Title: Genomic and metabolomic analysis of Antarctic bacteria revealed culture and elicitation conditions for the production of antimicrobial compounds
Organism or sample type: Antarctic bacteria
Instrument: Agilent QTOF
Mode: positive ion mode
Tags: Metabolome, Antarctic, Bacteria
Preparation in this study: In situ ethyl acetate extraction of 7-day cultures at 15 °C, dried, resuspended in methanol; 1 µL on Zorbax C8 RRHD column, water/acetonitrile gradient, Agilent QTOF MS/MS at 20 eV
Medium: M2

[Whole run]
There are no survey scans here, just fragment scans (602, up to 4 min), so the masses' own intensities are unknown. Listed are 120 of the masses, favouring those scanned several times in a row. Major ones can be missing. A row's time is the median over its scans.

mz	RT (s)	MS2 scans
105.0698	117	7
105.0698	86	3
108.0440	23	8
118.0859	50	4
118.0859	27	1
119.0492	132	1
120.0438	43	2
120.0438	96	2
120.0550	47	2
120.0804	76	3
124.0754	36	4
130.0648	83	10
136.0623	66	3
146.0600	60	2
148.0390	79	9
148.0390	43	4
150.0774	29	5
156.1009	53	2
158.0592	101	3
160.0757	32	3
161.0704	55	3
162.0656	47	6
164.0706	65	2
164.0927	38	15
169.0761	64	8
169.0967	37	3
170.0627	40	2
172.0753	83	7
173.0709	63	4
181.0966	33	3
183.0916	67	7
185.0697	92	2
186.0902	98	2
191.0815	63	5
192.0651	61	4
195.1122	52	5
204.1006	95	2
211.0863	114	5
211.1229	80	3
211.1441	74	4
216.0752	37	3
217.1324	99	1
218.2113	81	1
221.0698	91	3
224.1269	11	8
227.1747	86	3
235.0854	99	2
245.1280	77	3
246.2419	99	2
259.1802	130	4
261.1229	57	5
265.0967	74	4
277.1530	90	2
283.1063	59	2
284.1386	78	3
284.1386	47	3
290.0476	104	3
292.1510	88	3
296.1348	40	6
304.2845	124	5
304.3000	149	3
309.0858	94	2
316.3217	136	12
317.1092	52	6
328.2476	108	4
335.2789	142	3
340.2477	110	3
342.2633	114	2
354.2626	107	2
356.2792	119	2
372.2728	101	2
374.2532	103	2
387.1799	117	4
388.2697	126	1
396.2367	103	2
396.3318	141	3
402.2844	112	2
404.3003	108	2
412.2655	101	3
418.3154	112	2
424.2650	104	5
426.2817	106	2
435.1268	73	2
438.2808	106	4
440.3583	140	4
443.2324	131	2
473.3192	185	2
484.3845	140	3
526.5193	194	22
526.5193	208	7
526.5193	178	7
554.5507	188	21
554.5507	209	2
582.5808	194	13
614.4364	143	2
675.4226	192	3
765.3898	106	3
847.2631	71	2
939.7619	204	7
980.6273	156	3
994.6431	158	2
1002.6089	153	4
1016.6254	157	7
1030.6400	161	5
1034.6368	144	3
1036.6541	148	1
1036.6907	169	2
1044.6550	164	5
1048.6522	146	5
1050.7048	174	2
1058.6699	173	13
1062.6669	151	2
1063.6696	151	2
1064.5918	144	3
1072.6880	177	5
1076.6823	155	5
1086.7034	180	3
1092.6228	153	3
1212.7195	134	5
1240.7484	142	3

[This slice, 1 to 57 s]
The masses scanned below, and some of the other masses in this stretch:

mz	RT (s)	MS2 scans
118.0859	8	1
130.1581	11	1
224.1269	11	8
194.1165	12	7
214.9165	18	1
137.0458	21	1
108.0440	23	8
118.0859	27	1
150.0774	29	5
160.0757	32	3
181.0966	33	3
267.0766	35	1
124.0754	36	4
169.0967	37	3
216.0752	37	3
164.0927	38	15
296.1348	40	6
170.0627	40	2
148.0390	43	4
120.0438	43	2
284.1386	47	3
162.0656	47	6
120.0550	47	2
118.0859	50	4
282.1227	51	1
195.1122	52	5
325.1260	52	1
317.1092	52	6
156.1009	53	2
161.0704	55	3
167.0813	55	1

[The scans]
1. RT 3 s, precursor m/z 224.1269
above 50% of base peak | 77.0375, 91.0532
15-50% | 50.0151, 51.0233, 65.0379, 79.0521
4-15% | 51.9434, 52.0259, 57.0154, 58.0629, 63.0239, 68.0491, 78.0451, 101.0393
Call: Ion formula C12H18NO3+; adduct and structure open. (p = 1.00).
Assigned peaks:
  51.0233 = C4H3+
  63.0239 = C5H3+
  65.0379 = C5H5+
  68.0491 = C4H6N+
  77.0375 = C6H5+
  91.0532 = C7H7+
  101.0393 = C8H5+

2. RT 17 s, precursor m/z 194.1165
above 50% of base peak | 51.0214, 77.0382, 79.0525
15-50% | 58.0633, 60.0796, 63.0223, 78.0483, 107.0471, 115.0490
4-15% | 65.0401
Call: Ion C11H16NO2+, likely [M+H]+ of C11H15NO2; structure open. (p = 0.81).
Ranked candidates for C11H15NO2 [M+H]+:
  3,4-Methylenedioxy-N-methylamphetamine (MDMA), CNC(C)Cc1ccc2c(c1)OCO2 (12%)
  2-phenyl-2-(trimethylazaniumyl)acetate, C[N+](C)(C)C(C(=O)[O-])c1ccccc1 (8%)
  1,3-Benzodioxolylbutanamine, CCC(N)Cc1ccc2c(c1)OCO2 (3%)
  other (77%)
Assigned peaks:
  51.0214 = C4H3+
  58.0633 = C3H8N+
  60.0796 = C3H10N+
  63.0223 = C5H3+
  77.0382 = C6H5+
  79.0525 = C6H7+

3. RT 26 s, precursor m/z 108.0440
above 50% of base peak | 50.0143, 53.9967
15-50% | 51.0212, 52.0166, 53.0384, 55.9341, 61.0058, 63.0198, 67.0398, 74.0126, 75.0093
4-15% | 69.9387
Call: Ion formula C6H6NO+; adduct and structure open. (p = 0.96).
Assigned peaks:
  51.0212 = C4H3+ (loss of C2H3NO)
  52.0166 = C3H2N+ (loss of C3H4O)
  53.0384 = C4H5+ (loss of C2HNO)
  53.9967 = C2NO+ (loss of C4H6)

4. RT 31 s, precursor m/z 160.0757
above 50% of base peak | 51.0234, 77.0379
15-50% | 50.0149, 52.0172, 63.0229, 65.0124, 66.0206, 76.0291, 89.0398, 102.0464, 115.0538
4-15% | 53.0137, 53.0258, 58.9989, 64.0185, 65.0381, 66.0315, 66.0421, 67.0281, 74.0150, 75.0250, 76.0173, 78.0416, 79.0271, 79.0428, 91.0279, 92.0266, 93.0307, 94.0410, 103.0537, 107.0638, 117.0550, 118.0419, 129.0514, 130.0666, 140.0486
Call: Best ion formula, uncertain: C10H10NO+. (p = 0.63).
Assigned peaks:
  51.0234 = C4H3+
  52.0172 = C3H2N+
  63.0229 = C5H3+ (loss of C5H7NO)
  64.0185 = C4H2N+ (loss of C6H8O)
  65.0381 = C5H5+ (loss of C5H5NO)
  77.0379 = C6H5+ (loss of C4H5NO)
  89.0398 = C7H5+ (loss of C3H5NO)
  103.0537 = C8H7+ (loss of C2H3NO)
  115.0538 = C9H7+ (loss of CH3NO)

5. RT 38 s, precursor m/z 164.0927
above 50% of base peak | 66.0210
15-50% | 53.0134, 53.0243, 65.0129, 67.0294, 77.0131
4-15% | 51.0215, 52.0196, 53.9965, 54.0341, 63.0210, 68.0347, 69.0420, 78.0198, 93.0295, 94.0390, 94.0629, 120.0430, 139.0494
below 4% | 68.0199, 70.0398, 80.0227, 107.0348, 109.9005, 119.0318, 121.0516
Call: Ion formula C7H10N5+; adduct and structure open. (p = 0.99).
Assigned peaks:
  51.0215 = C4H3+
  52.0196 = C3H2N+
  53.0134 = C2HN2+
  54.0341 = C3H4N+
  65.0129 = C3HN2+ (loss of C4H9N3)
  67.0294 = C3H3N2+ (loss of C4H7N3)
  77.0131 = C4HN2+ (loss of C3H9N3)
  94.0390 = C4H4N3+ (loss of C3H6N2)

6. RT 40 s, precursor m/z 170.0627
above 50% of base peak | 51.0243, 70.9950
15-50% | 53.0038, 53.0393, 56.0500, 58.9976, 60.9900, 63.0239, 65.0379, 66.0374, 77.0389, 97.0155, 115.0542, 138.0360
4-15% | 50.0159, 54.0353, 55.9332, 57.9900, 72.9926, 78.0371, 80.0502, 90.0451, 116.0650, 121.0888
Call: Ion formula C8H12NOS+; adduct and structure open. (p = 0.94).
Assigned peaks:
  51.0243 = C4H3+
  53.0393 = C4H5+
  54.0353 = C3H4N+
  56.0500 = C3H6N+
  63.0239 = C5H3+
  65.0379 = C5H5+
  70.9950 = C3H3S+ (loss of C5H9NO)
  77.0389 = C6H5+ (loss of C2H7NOS)
  78.0371 = C2H8NS+ (loss of C6H4O)
  80.0502 = C5H6N+ (loss of C3H6OS)
  138.0360 = C7H8NS+ (loss of CH4O)

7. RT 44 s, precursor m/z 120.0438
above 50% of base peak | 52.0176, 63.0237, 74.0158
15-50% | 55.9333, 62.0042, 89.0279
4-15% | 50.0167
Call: Ion C7H6NO+, likely [M+H]+ of C7H5NO; structure open. (p = 0.94).
Assigned peaks:
  52.0176 = C3H2N+ (loss of C4H4O)
  63.0237 = C5H3+ (loss of C2H3NO)

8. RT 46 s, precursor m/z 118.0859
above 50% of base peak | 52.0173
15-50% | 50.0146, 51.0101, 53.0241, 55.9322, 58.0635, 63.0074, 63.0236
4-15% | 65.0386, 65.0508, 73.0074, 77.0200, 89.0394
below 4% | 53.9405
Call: Ion formula C5H12NO2+; adduct and structure open. (p = 1.00).
Assigned peaks:
  52.0173 = C3H2N+
  58.0635 = C3H8N+ (loss of C2H4O2)
  65.0386 = C5H5+ (loss of 2 H2O + NH3)

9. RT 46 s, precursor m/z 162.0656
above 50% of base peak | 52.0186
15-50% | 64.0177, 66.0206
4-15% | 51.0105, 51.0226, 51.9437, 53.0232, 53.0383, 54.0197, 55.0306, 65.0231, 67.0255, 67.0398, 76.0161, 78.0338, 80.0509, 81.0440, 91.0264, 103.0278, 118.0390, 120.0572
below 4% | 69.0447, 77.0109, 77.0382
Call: Best ion formula, uncertain: C8H8N3O+. (p = 0.65).
Ranked candidates for C8H7N3O [M+H]+:
  1-([1,2,4]triazolo[1,5-a]pyridin-2-yl)ethanone, CC(=O)c1nc2ccccn2n1 (20%)
  4-Acetylimidazo[4,5-c]pyridine, CC(=O)c1nccc2nc[nH]c12 (10%)
  1-pyrazolo[1,5-b]pyridazin-2-ylethanone, CC(=O)c1cc2cccnn2n1 (5%)
  other (65%)
Assigned peaks:
  51.0226 = C4H3+
  52.0186 = C3H2N+
  53.0383 = C4H5+
  64.0177 = C4H2N+ (loss of C4H6N2O)
  78.0338 = C5H4N+ (loss of C3H4N2O)
  81.0440 = C4H5N2+ (loss of C4H3NO)
  118.0390 = C6H4N3+ (loss of C2H4O)

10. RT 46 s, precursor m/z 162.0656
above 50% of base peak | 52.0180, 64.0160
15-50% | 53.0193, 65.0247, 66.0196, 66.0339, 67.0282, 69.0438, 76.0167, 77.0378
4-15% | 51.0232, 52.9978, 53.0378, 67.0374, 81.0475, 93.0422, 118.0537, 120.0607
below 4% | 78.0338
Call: Ion C8H8N3O+, likely [M+H]+ of C8H7N3O; structure open. (p = 0.94).
Assigned peaks:
  51.0232 = C4H3+
  52.0180 = C3H2N+
  53.0378 = C4H5+
  66.0339 = C4H4N+ (loss of C4H4N2O)
  67.0282 = C3H3N2+ (loss of C5H5NO)
  69.0438 = C3H5N2+ (loss of C5H3NO)
  77.0378 = C6H5+ (loss of C2H3N3O)

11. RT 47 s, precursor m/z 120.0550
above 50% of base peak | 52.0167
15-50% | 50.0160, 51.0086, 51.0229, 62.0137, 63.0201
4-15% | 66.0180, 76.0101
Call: Formula C6H5N3, ion [M+H]+. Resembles Benzotriazole (c1ccc2n[nH]nc2c1) but not peak for peak; possibly an isomer.
Assigned peaks:
  51.0229 = C4H3+ (loss of C2H3N3)
  52.0167 = C3H2N+ (loss of C3H4N2)

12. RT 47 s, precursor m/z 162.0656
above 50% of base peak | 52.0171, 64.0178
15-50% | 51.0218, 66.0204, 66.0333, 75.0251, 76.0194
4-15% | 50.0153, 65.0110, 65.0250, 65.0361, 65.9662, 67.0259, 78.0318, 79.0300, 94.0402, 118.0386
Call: Ion C8H8N3O+, likely [M+H]+ of C8H7N3O; structure open. (p = 0.93).
Assigned peaks:
  51.0218 = C4H3+
  52.0171 = C3H2N+
  64.0178 = C4H2N+ (loss of C4H6N2O)
  66.0333 = C4H4N+ (loss of C4H4N2O)
  79.0300 = C4H3N2+ (loss of C4H5NO)
  94.0402 = C4H4N3+ (loss of C4H4O)
  118.0386 = C6H4N3+ (loss of C2H4O)

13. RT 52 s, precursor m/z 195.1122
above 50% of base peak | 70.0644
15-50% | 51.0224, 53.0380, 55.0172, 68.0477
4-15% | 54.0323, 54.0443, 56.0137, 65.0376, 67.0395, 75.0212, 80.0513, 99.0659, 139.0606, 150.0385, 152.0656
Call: Tentatively O=C1C2CCCN2C(=O)C2CCCN12 or a related isomer (C10H14N2O2, [M+H]+). (p = 0.58).
Assigned peaks:
  51.0224 = C4H3+
  53.0380 = C4H5+
  54.0323 = C3H4N+
  55.0172 = C3H3O+
  56.0137 = C2H2NO+
  65.0376 = C5H5+
  68.0477 = C4H6N+
  70.0644 = C4H8N+

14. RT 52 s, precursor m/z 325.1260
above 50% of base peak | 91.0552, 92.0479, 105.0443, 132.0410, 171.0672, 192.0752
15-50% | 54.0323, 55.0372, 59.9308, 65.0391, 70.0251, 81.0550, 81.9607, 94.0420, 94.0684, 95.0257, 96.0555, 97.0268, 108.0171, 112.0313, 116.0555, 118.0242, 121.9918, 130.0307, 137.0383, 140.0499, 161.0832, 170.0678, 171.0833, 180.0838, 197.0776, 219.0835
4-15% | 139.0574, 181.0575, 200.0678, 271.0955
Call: Neutral losses: 3 H2O to 271.0955. Low-mass fragments fit 65.0391 C5H5+, 54.0323 C3H4N+.

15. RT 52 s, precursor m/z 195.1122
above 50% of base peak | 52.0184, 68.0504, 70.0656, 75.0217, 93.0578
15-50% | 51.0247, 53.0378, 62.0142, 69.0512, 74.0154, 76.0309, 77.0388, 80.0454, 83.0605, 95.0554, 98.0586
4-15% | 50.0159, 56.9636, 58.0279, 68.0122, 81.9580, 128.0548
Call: Best ion formula, uncertain: C10H15N2O2+. (p = 0.79).
Assigned peaks:
  52.0184 = C3H2N+
  53.0378 = C4H5+
  58.0279 = C2H4NO+
  68.0122 = C3H2NO+
  68.0504 = C4H6N+
  70.0656 = C4H8N+
  77.0388 = C6H5+
  83.0605 = C4H7N2+
  98.0586 = C5H8NO+ (loss of C5H7NO)

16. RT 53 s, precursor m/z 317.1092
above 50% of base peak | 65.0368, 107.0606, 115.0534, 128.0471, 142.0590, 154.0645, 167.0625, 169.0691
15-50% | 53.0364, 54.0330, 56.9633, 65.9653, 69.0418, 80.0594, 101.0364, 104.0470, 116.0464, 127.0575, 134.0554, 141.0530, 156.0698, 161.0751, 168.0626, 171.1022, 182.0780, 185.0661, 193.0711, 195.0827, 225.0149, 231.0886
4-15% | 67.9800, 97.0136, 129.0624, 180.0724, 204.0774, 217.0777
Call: Neutral losses: C5H8O4 to 185.0661. Low-mass fragments fit 54.0330 C3H4N+.

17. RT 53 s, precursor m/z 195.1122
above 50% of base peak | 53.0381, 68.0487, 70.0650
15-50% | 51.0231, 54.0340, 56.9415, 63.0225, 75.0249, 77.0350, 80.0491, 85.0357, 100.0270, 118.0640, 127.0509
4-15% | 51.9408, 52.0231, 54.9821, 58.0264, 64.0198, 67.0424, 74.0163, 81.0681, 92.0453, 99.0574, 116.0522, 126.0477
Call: Ion C10H15N2O2+, likely [M+H]+ of C10H14N2O2; structure open. (p = 0.83).
Ranked candidates for C10H14N2O2 [M+H]+:
  O=C1C2CCCN2C(=O)C2CCCN12 (19%)
  3,6-bis(prop-2-enyl)piperazine-2,5-dione, C=CCC1NC(=O)C(CC=C)NC1=O (3%)
  other (78%)
Assigned peaks:
  51.0231 = C4H3+
  53.0381 = C4H5+
  54.0340 = C3H4N+
  63.0225 = C5H3+
  68.0487 = C4H6N+
  70.0650 = C4H8N+
  80.0491 = C5H6N+
  81.0681 = C6H9+
  118.0640 = C8H8N+ (loss of C2H7NO2)
  127.0509 = C5H7N2O2+ (loss of C5H8)

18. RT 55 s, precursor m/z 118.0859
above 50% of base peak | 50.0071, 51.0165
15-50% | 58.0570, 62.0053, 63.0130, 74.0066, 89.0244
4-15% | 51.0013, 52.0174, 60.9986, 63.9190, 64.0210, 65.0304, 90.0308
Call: Ion formula C5H12NO2+; adduct and structure open. A better scan would help confirm this. Some main peaks are unassigned, so the spectrum may be mixed.

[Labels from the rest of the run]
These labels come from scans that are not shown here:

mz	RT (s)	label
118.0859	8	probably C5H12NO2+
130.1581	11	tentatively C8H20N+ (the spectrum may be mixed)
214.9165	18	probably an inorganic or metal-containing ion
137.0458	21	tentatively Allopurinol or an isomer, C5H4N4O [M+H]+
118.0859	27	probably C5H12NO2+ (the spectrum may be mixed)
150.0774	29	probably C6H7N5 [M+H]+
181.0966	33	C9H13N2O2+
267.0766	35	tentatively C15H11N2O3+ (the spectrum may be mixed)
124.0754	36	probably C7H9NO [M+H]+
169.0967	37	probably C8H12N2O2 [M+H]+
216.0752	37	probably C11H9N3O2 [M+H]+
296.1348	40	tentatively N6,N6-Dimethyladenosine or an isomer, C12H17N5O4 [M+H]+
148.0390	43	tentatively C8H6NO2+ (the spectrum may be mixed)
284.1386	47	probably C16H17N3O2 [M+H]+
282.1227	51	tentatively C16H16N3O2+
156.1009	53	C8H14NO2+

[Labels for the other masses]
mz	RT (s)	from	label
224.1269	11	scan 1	C12H18NO3+
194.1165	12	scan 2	probably C11H15NO2 [M+H]+
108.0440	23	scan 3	C6H6NO+
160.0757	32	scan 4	tentatively C10H10NO+
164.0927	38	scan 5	C7H10N5+
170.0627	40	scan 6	C8H12NOS+
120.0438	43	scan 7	probably C7H5NO [M+H]+
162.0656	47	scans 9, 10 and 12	probably C8H7N3O [M+H]+
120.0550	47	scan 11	tentatively Benzotriazole or an isomer, C6H5N3 [M+H]+, usually a lab contaminant
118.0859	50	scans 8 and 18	C5H12NO2+
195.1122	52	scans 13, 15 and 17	tentatively O=C1C2CCCN2C(=O)C2CCCN12 or an isomer, C10H14N2O2 [M+H]+
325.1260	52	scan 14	unknown
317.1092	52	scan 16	unknown
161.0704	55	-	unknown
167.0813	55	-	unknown